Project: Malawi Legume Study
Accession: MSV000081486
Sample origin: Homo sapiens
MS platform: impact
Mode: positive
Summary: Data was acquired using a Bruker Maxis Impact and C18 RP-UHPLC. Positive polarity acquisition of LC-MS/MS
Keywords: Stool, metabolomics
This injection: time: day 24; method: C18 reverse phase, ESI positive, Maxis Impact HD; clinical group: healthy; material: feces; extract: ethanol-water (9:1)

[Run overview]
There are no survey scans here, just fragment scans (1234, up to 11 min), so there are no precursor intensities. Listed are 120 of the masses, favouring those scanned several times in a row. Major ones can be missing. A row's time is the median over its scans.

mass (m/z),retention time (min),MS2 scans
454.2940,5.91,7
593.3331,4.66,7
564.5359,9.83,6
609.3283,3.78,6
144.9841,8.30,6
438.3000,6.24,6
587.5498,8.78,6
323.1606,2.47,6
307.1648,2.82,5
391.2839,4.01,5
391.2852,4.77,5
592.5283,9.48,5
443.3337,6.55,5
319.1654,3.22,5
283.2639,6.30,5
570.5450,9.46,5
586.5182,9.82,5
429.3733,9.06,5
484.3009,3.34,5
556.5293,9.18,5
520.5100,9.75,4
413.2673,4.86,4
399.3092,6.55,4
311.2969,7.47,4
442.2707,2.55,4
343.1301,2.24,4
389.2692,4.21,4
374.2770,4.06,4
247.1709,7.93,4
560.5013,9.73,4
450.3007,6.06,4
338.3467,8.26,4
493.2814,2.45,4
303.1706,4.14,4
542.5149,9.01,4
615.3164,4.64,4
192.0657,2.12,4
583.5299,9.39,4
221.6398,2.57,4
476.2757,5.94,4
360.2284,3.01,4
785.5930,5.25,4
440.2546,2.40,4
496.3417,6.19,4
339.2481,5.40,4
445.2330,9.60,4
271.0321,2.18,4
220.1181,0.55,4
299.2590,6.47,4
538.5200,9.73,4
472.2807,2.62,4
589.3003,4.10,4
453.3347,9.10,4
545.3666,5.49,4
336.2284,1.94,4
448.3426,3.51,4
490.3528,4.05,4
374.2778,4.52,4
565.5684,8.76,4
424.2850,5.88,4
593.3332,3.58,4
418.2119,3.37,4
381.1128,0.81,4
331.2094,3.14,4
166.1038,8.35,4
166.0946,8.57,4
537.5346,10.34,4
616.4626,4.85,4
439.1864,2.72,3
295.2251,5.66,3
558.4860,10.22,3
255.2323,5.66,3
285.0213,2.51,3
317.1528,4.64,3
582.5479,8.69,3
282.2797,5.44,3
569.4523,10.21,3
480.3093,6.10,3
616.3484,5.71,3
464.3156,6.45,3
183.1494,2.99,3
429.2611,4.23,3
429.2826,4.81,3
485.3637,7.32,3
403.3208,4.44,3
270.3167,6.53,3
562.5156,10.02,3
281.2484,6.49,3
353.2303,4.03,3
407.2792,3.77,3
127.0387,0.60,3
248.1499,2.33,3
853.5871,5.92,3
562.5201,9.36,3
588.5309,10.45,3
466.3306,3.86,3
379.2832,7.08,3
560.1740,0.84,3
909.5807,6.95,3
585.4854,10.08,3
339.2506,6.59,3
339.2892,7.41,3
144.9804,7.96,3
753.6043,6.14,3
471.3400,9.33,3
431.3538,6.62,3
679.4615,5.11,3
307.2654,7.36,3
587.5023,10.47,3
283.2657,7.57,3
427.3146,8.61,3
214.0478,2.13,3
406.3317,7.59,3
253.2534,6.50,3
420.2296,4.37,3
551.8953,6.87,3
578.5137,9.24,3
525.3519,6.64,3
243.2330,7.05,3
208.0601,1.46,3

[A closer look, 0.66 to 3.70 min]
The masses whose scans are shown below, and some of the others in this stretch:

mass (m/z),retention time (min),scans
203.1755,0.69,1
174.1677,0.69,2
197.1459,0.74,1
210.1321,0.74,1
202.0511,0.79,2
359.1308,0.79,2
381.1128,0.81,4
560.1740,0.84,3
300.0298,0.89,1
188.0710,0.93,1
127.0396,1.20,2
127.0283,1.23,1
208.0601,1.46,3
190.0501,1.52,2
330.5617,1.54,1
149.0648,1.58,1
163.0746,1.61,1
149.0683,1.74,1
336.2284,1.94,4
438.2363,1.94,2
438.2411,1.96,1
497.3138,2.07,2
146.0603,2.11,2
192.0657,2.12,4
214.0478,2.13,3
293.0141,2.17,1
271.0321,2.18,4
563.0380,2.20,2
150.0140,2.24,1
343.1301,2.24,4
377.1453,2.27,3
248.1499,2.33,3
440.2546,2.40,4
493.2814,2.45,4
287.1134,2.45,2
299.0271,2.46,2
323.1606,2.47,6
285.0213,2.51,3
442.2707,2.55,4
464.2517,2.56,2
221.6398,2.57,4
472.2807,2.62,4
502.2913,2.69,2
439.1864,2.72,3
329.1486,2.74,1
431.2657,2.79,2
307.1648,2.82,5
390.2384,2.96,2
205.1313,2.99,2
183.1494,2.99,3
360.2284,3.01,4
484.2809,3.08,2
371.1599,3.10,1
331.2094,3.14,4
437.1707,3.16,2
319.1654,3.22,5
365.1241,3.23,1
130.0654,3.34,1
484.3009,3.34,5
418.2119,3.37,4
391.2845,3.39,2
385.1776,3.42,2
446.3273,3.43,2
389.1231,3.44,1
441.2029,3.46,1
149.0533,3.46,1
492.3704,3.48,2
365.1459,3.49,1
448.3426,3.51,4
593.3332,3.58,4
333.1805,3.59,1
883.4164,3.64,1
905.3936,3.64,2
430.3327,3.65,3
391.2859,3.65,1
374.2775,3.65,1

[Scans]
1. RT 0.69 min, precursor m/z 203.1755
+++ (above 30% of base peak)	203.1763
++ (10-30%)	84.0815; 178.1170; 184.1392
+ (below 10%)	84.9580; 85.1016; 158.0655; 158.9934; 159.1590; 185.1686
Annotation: Best ion formula, uncertain: C10H23N2O2+.

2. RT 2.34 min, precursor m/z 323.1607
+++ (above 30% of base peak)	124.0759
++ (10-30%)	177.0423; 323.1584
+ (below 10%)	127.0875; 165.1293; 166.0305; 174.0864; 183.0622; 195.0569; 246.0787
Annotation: Best ion formula, uncertain: C16H23N2O5+. A better scan would help confirm this.
Peaks: 323.1584 C16H23N2O5+ (precursor) | 127.0875 C6H11N2O+ (C10H12O4 lost) | 124.0759 C7H10NO+ (C9H13NO4 lost)

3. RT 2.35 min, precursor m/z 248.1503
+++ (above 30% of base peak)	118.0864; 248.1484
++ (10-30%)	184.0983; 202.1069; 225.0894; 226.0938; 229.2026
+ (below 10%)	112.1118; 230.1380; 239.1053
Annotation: Best ion formula, uncertain: C11H22NO5+.
Structure candidates for C11H21NO5 [M+H]+, most likely first: CCOC(=O)CCNC(=O)C(O)C(C)(C)CO: 0.20 | 2-[[(5R)-5,6-dihydroxyhexanoyl]amino]-3-methylbutanoic acid, CC(C)C(NC(=O)CCCC(O)CO)C(=O)O: 0.04 | none of these: 0.76
Peaks: 248.1484 C11H22NO5+ (precursor) | 230.1380 C11H20NO4+ (H2O lost) | 202.1069 C9H16NO4+ (C2H6O lost) | 184.0983 C9H14NO3+ | 118.0864 C5H12NO2+ (C6H10O3 lost) | 112.1118 C7H14N+ (C4H8O5 lost)

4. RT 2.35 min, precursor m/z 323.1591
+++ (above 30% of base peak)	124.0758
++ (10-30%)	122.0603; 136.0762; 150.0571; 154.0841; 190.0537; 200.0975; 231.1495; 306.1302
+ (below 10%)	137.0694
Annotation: Best ion formula, uncertain: C16H23N2O5+. A better scan would help confirm this.
Peaks: 231.1495 C14H19N2O+ (C2H4O4 lost) | 136.0762 C8H10NO+ (C8H13NO4 lost) | 124.0758 C7H10NO+ (C9H13NO4 lost) | 122.0603 C7H8NO+

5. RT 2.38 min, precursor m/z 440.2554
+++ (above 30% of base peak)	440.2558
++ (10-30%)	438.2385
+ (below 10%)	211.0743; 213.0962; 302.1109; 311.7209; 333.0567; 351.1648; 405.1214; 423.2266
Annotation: Best ion formula, uncertain: C25H34N3O4+. A better scan would help confirm this.

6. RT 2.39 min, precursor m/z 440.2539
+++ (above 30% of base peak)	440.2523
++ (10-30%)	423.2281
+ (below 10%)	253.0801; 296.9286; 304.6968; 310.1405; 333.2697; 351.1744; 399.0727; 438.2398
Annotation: Best ion formula, uncertain: C25H34N3O4+. A better scan would help confirm this.

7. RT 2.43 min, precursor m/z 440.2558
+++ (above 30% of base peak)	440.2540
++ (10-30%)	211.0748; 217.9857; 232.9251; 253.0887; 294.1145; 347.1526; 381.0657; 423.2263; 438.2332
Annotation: Best ion formula, uncertain: C25H34N3O4+. A better scan would help confirm this.

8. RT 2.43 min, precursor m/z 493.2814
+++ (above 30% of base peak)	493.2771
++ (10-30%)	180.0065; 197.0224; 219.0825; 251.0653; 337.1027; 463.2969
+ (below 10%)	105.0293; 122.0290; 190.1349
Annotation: Ion formula C28H37N4O4+; adduct and structure open. A better scan would help confirm this.

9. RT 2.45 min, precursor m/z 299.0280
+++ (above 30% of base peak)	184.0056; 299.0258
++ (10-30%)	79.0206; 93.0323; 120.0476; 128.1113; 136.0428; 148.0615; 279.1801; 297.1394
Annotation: Best ion formula, uncertain: C10H11N4O3S2+.

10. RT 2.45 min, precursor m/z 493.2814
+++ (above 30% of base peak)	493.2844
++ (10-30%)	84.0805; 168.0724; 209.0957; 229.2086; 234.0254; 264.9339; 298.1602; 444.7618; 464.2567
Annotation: Ion formula C28H37N4O4+; adduct and structure open. A better scan would help confirm this.

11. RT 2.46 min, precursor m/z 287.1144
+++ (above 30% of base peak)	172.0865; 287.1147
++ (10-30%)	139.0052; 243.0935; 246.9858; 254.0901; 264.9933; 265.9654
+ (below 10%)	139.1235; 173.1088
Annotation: Best ion formula, uncertain: C14H15N4O3+.

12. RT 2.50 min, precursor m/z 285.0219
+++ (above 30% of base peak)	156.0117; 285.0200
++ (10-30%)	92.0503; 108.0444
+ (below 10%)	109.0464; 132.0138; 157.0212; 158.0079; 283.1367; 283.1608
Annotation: [M+H]+ of C10H9ClN4O2S; best candidate, uncertain: Sulfachloropyridazine, Nc1ccc(S(=O)(=O)Nc2ccc(Cl)nn2)cc1. A better scan would help confirm this.
Structure candidates for C10H9ClN4O2S [M+H]+, most likely first: Sulfachloropyridazine, Nc1ccc(S(=O)(=O)Nc2ccc(Cl)nn2)cc1: 0.53 | Sulfaclozine, Nc1ccc(S(=O)(=O)Nc2cncc(Cl)n2)cc1: 0.28 | sulfachlorpyrazine, Nc1ccc(S(=O)(=O)Nc2cnc(Cl)cn2)cc1: 0.03 | none of these: 0.16
Peaks: 285.0200 C10H10ClN4O2S+ (precursor) | 156.0117 C6H6NO2S+ (C4H4ClN3 lost) | 108.0444 C6H6NO+ (C4H4ClN3OS lost) | 92.0503 C6H6N+ (C4H4ClN3O2S lost)

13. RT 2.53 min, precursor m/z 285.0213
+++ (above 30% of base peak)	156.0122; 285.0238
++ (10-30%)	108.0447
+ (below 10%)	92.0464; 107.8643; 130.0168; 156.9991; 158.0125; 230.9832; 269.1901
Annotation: [M+H]+ of C10H9ClN4O2S, probably Sulfachloropyridazine, Nc1ccc(S(=O)(=O)Nc2ccc(Cl)nn2)cc1. Class: Benzene and substituted derivatives.
Structure candidates for C10H9ClN4O2S [M+H]+, most likely first: Sulfachloropyridazine, Nc1ccc(S(=O)(=O)Nc2ccc(Cl)nn2)cc1: 0.75 | Sulfaclozine, Nc1ccc(S(=O)(=O)Nc2cncc(Cl)n2)cc1: 0.11 | none of these: 0.14
Peaks: 285.0238 C10H10ClN4O2S+ (precursor) | 158.0125 C5H5ClN3O+ (C5H5NOS lost) | 156.0122 C6H6NO2S+ (C4H4ClN3 lost) | 108.0447 C6H6NO+ (C4H4ClN3OS lost)

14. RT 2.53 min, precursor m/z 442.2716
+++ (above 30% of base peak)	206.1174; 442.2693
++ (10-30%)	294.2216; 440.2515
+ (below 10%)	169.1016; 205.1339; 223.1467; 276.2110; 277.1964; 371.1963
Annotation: Best ion formula, uncertain: C25H36N3O4+.
Peaks: 442.2693 C25H36N3O4+ (precursor) | 371.1963 C21H27N2O4+ (C4H9N lost) | 294.2216 C21H28N+ (C4H8N2O4 lost) | 277.1964 C21H25+ (C4H11N3O4 lost) | 223.1467 C17H19+ | 206.1174 C12H16NO2+ | 205.1339 C12H17N2O+ | 169.1016 C13H13+

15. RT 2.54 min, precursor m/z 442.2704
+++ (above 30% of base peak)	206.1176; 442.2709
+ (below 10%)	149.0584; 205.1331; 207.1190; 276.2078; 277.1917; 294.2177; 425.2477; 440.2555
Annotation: Likely formula C25H35N3O4 ([M+H]+, ion C25H36N3O4+).
Structure candidates for C25H35N3O4 [M+H]+, most likely first: NCCCCN(CCCNC(=O)CCc1ccc(O)cc1)C(=O)CCc1ccc(O)cc1 (in silico): 0.11 | O=C(CCc1ccc(O)cc1)NCCCCNCCCNC(=O)CCc1ccc(O)cc1 (in silico): 0.05 | none of these: 0.84
Peaks: 442.2709 C25H36N3O4+ (precursor) | 294.2177 C16H28N3O2+ (C9H8O2 lost) | 277.1917 C16H25N2O2+ (C9H11NO2 lost) | 276.2078 C16H26N3O+ (C9H10O3 lost) | 206.1176 C12H16NO2+ | 205.1331 C12H17N2O+

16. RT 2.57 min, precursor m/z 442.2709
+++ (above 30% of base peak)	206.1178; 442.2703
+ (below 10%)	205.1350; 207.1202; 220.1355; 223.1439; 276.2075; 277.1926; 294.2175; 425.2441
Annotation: Likely formula C25H35N3O4 ([M+H]+, ion C25H36N3O4+).
Structure candidates for C25H35N3O4 [M+H]+, most likely first: NCCCCN(CCCNC(=O)CCc1ccc(O)cc1)C(=O)CCc1ccc(O)cc1 (in silico): 0.11 | O=C(CCc1ccc(O)cc1)NCCCCNCCCNC(=O)CCc1ccc(O)cc1 (in silico): 0.05 | none of these: 0.84
Peaks: 442.2703 C25H36N3O4+ (precursor) | 425.2441 C25H33N2O4+ (NH3 lost) | 294.2175 C16H28N3O2+ (C9H8O2 lost) | 277.1926 C16H25N2O2+ (C9H11NO2 lost) | 276.2075 C16H26N3O+ (C9H10O3 lost) | 223.1439 C12H19N2O2+ | 206.1178 C12H16NO2+ | 205.1350 C12H17N2O+

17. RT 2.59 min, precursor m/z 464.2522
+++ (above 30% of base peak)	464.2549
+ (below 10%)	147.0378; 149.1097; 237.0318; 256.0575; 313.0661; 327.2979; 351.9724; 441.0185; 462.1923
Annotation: Appears at about the same time as scan 15, and together they fit one molecule, C25H35N3O4, as [M+H]+ there and [M+Na]+ here. So this ion is probably C25H35N3NaO4+.

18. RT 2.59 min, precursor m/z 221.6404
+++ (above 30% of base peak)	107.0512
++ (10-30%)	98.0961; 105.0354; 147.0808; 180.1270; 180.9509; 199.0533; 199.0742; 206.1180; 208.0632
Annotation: Not annotated.

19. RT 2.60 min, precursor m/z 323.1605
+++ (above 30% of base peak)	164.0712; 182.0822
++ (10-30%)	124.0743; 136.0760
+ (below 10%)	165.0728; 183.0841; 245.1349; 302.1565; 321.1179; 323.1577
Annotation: Best ion formula, uncertain: C16H23N2O5+. A better scan would help confirm this.
Peaks: 323.1577 C16H23N2O5+ (precursor) | 182.0822 C9H12NO3+ (C7H11NO2 lost) | 164.0712 C9H10NO2+ (C7H13NO3 lost) | 136.0760 C8H10NO+ (C8H13NO4 lost)

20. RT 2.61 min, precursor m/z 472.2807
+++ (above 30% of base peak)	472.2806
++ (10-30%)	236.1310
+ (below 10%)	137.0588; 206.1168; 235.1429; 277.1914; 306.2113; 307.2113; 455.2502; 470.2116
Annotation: Likely formula C26H37N3O5 ([M+H]+, ion C26H38N3O5+). Class: Phenols. A better scan would help confirm this.
Peaks: 472.2806 C26H38N3O5+ (precursor) | 277.1914 C16H25N2O2+ (C10H13NO3 lost) | 235.1429 C13H19N2O2+ | 206.1168 C12H16NO2+ | 137.0588 C8H9O2+

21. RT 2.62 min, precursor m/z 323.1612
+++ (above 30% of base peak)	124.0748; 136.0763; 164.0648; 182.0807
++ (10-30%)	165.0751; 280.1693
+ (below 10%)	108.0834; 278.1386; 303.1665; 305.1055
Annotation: Likely formula C16H22N2O5 ([M+H]+, ion C16H23N2O5+).
Peaks: 278.1386 C15H20NO4+ (CH3NO lost) | 182.0807 C9H12NO3+ (C7H11NO2 lost) | 165.0751 C6H13O5+ (C10H10N2 lost) | 136.0763 C8H10NO+ (C8H13NO4 lost) | 124.0748 C7H10NO+ (C9H13NO4 lost)

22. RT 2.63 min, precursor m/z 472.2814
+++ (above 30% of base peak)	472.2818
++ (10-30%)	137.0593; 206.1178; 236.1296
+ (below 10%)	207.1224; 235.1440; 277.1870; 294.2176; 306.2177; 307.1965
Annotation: Best ion formula, uncertain: C26H38N3O5+.
Structure candidates for C26H37N3O5 [M+H]+, most likely first: COc1cc(CCC(=O)NCCCN(CCCCN)C(=O)CCc2ccc(O)cc2)ccc1O (in silico): 0.07 | COc1cc(CCC(=O)NCCCCNCCCNC(=O)CCc2ccc(O)cc2)ccc1O (in silico): 0.03 | none of these: 0.90
Peaks: 472.2818 C26H38N3O5+ (precursor) | 306.2177 C17H28N3O2+ (C9H10O3 lost) | 294.2176 C16H28N3O2+ (C10H10O3 lost) | 236.1296 C13H18NO3+ | 235.1440 C13H19N2O2+ | 206.1178 C12H16NO2+ | 137.0593 C8H9O2+

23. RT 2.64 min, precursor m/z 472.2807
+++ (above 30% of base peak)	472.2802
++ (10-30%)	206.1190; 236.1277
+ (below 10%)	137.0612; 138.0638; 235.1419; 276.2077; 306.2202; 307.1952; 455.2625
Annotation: Likely formula C26H37N3O5 ([M+H]+, ion C26H38N3O5+). Class: Phenols. A better scan would help confirm this.
Peaks: 472.2802 C26H38N3O5+ (precursor) | 276.2077 C16H26N3O+ (C10H12O4 lost) | 236.1277 C13H18NO3+ | 206.1190 C12H16NO2+

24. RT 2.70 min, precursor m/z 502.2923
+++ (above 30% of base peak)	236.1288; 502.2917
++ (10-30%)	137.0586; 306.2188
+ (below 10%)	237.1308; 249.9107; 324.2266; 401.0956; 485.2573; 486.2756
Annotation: Best ion formula, uncertain: C27H40N3O6+. A better scan would help confirm this.
Peaks: 502.2917 C27H40N3O6+ (precursor) | 324.2266 C17H30N3O3+ (C10H10O3 lost) | 306.2188 C17H28N3O2+ (C10H12O4 lost) | 236.1288 C13H18NO3+

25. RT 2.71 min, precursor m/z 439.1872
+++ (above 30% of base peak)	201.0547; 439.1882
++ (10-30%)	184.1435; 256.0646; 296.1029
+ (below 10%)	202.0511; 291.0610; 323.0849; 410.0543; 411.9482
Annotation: Best ion formula, uncertain: C24H27N2O6+. A better scan would help confirm this.
Peaks: 439.1882 C24H27N2O6+ (precursor) | 291.0610 C13H11N2O6+ (C11H16 lost) | 202.0511 C11H8NO3+ | 201.0547 C12H9O3+

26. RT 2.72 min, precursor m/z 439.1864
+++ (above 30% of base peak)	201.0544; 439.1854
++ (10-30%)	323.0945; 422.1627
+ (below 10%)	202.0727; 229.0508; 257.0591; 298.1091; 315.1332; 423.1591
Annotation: Best ion formula, uncertain: C24H27N2O6+.
Peaks: 439.1854 C24H27N2O6+ (precursor) | 422.1627 C24H24NO6+ (NH3 lost) | 315.1332 C17H19N2O4+ (C7H8O2 lost) | 298.1091 C17H16NO4+ (C7H11NO2 lost) | 229.0508 C13H9O4+ | 202.0727 C8H12NO5+ | 201.0544 C12H9O3+

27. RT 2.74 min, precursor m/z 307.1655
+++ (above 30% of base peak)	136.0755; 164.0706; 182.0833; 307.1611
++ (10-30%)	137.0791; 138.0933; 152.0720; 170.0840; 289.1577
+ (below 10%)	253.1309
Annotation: Best ion formula, uncertain: C16H23N2O4+.
Peaks: 164.0706 C9H10NO2+ (C7H13NO2 lost) | 152.0720 C8H10NO2+ (C8H13NO2 lost) | 136.0755 C8H10NO+ (C8H13NO3 lost)

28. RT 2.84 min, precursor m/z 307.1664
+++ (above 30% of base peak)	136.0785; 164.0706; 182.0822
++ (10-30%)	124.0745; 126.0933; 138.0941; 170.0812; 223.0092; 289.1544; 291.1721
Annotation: Best ion formula, uncertain: C16H23N2O4+.
Peaks: 289.1544 C16H21N2O3+ (H2O lost) | 182.0822 C9H12NO3+ (C7H11NO lost) | 170.0812 C8H12NO3+ (C8H11NO lost) | 164.0706 C9H10NO2+ (C7H13NO2 lost) | 124.0745 C7H10NO+ (C9H13NO3 lost)

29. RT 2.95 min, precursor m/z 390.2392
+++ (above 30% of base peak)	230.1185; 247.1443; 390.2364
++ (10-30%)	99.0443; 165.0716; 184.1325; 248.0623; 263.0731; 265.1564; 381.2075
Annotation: Best ion formula, uncertain: C21H32N3O4+.
Peaks: 390.2364 C21H32N3O4+ (precursor) | 265.1564 C14H21N2O3+ (C7H11NO lost) | 247.1443 C14H19N2O2+ (C7H13NO2 lost) | 230.1185 C14H16NO2+ (C7H16N2O2 lost) | 184.1325 C10H18NO2+ | 99.0443 C5H7O2+

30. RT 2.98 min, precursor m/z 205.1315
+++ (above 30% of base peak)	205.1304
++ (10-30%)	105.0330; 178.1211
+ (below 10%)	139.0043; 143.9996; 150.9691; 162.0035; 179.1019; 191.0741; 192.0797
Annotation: Best ion formula, uncertain: C10H18N2NaO+. A better scan would help confirm this.

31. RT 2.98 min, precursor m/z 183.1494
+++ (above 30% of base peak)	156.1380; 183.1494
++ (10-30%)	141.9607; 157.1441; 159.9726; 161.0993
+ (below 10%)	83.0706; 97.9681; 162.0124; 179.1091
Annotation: Likely formula C10H18N2O ([M+H]+, ion C10H19N2O+). A better scan would help confirm this.
Peaks: 183.1494 C10H19N2O+ (precursor) | 156.1380 C9H18NO+ (HCN lost)

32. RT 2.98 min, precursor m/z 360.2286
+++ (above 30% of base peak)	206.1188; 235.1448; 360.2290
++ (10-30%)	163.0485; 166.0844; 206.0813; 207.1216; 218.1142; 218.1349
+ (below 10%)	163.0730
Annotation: Best ion formula, uncertain: C20H30N3O3+.
Peaks: 360.2290 C20H30N3O3+ (precursor) | 235.1448 C13H19N2O2+ (C7H11NO lost) | 206.1188 C12H16NO2+ (C8H14N2O lost) | 206.0813 C11H12NO3+ (C9H18N2 lost)

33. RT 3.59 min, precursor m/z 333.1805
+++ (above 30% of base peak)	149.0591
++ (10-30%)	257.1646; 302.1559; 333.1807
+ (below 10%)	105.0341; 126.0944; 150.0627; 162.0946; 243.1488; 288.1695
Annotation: Best ion formula, uncertain: C18H25N2O4+.
Peaks: 333.1807 C18H25N2O4+ (precursor) | 257.1646 C16H21N2O+ (C2H4O3 lost) | 243.1488 C15H19N2O+ (C3H6O3 lost) | 149.0591 C9H9O2+ (C9H16N2O2 lost) | 105.0341 C7H5O+

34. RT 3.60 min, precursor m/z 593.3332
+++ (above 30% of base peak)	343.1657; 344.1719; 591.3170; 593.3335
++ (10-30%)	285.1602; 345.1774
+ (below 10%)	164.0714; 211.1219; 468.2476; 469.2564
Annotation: Likely formula C33H44N4O6 ([M+H]+, ion C33H45N4O6+).
Structure candidates for C33H44N4O6 [M+H]+, most likely first: CCC1=C(C)C(=O)NC1CC1=NC(=Cc2[nH]c(CC3NC(=O)C(CC)C3C)c(C)c2CCC(=O)O)C(CCC(=O)O)=C1C (in silico): 0.12 | CCC=C(C)C(Cc1[nH]c(C=C2N=C(CC3NC(=O)C(C)=C3CC)C(C)=C2CCC(=O)O)c(CCC(=O)O)c1C)NC=O: 0.04 | none of these: 0.84
Peaks: 593.3335 C33H45N4O6+ (precursor) | 469.2564 C28H37O6+ (C5H8N4 lost) | 468.2476 C26H34N3O5+ (C7H11NO lost) | 343.1657 C19H23N2O4+ | 285.1602 C17H21N2O2+ | 211.1219 C14H15N2+ | 164.0714 C9H10NO2+

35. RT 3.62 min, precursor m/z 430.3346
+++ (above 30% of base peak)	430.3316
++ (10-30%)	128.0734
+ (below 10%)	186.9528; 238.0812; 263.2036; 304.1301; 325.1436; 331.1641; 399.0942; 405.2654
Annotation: Best ion formula, uncertain: C27H44NO3+. A better scan would help confirm this.

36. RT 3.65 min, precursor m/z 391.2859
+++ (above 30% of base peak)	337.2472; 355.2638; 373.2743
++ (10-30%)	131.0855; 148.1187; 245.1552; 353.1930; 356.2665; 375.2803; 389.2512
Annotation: Ion formula C24H39O4+; adduct and structure open.

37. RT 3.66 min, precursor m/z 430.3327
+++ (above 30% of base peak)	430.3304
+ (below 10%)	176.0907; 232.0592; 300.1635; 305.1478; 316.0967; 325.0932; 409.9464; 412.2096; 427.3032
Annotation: Best ion formula, uncertain: C27H44NO3+. A better scan would help confirm this.

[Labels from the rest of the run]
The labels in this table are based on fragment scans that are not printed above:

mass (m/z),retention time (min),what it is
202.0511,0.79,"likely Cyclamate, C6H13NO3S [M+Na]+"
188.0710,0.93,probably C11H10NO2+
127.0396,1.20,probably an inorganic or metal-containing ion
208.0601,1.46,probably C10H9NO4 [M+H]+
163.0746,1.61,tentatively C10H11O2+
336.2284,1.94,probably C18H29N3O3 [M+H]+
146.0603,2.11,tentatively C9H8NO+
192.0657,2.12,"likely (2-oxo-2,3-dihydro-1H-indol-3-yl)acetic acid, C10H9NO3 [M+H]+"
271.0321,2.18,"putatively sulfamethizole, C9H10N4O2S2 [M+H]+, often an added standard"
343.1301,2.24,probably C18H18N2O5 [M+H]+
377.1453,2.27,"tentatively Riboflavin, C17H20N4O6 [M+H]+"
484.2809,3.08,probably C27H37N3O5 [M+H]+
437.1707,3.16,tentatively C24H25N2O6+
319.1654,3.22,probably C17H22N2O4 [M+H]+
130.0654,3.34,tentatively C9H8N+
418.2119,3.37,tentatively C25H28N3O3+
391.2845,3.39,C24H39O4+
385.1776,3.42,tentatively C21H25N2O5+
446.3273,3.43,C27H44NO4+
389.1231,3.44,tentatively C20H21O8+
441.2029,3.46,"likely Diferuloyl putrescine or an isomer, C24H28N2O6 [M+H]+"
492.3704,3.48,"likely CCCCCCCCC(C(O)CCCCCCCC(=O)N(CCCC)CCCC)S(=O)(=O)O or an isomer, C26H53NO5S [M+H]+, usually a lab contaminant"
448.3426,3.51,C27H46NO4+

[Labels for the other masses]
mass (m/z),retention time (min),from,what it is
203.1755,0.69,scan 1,tentatively C10H23N2O2+
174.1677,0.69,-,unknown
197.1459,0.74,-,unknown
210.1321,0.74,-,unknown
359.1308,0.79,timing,probably [2M+H]+ of the molecule that gives 202.0511 (likely Cyclamate)
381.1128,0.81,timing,probably [2M+Na]+ of the molecule that gives 202.0511 (likely Cyclamate)
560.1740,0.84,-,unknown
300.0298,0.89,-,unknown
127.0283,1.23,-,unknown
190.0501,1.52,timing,probably [M+H-H2O]+ of the molecule that gives 208.0601 (C10H9NO4)
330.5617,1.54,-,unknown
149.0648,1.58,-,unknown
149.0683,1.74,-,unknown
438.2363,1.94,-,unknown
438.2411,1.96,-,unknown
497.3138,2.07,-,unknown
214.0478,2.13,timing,"probably [M+Na]+ of the molecule that gives 192.0657 (likely (2-oxo-2,3-dihydro-1H-indol-3-yl)acetic acid)"
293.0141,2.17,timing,"probably [M+Na]+ of the molecule that gives 271.0321 (putatively sulfamethizole), often an added standard"
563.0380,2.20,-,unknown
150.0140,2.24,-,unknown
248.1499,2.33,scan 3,tentatively C11H22NO5+
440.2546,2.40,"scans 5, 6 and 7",tentatively C25H34N3O4+
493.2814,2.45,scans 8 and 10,probably C28H37N4O4+
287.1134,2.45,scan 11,tentatively C14H15N4O3+
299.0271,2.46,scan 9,tentatively C10H11N4O3S2+
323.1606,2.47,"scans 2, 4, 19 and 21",probably C16H22N2O5 [M+H]+
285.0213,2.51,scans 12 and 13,"likely Sulfachloropyridazine, C10H9ClN4O2S [M+H]+, often an added standard"
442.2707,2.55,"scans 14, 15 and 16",probably C25H35N3O4 [M+H]+
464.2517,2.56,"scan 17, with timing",probably [M+Na]+ of the molecule that gives 442.2707 (C25H35N3O4)
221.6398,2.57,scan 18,unknown
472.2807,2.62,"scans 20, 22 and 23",probably C26H37N3O5 [M+H]+
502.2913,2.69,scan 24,tentatively C27H40N3O6+
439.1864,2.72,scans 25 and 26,tentatively C24H27N2O6+
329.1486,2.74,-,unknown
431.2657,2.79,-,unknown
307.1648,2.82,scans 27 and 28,tentatively C16H23N2O4+
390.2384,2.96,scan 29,tentatively C21H32N3O4+
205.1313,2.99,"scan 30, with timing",probably [M+Na]+ of the molecule that gives 183.1494 (C10H18N2O)
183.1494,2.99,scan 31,probably C10H18N2O [M+H]+
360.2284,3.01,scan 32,tentatively C20H30N3O3+
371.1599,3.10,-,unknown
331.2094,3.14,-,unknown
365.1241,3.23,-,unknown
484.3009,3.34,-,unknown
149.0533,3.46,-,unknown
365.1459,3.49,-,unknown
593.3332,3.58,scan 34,probably C33H44N4O6 [M+H]+
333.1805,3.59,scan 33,tentatively C18H25N2O4+
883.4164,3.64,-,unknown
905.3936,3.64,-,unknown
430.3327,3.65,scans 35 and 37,tentatively C27H44NO3+
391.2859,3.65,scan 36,probably C24H39O4+
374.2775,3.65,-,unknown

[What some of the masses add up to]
- At 0.79 min, 3 masses probably come from one molecule, likely Cyclamate (C6H13NO3S): 202.0511 [M+Na]+, 359.1308 [2M+H]+ and 381.1128 [2M+Na]+.
- At 1.46 min, 2 masses probably come from one molecule, C10H9NO4: 208.0601 [M+H]+ and 190.0501 [M+H-H2O]+.
- At 2.12 min, 2 masses probably come from one molecule, likely (2-oxo-2,3-dihydro-1H-indol-3-yl)acetic acid (C10H9NO3): 192.0657 [M+H]+ and 214.0478 [M+Na]+.
- At 2.18 min, 2 masses probably come from one molecule, putatively sulfamethizole (C9H10N4O2S2), often an added standard: 271.0321 [M+H]+ and 293.0141 [M+Na]+.
- At 2.55 min, 2 masses probably come from one molecule, C25H35N3O4: 442.2707 [M+H]+ and 464.2517 [M+Na]+.
- At 2.99 min, 2 masses probably come from one molecule, C10H18N2O: 183.1494 [M+H]+ and 205.1313 [M+Na]+.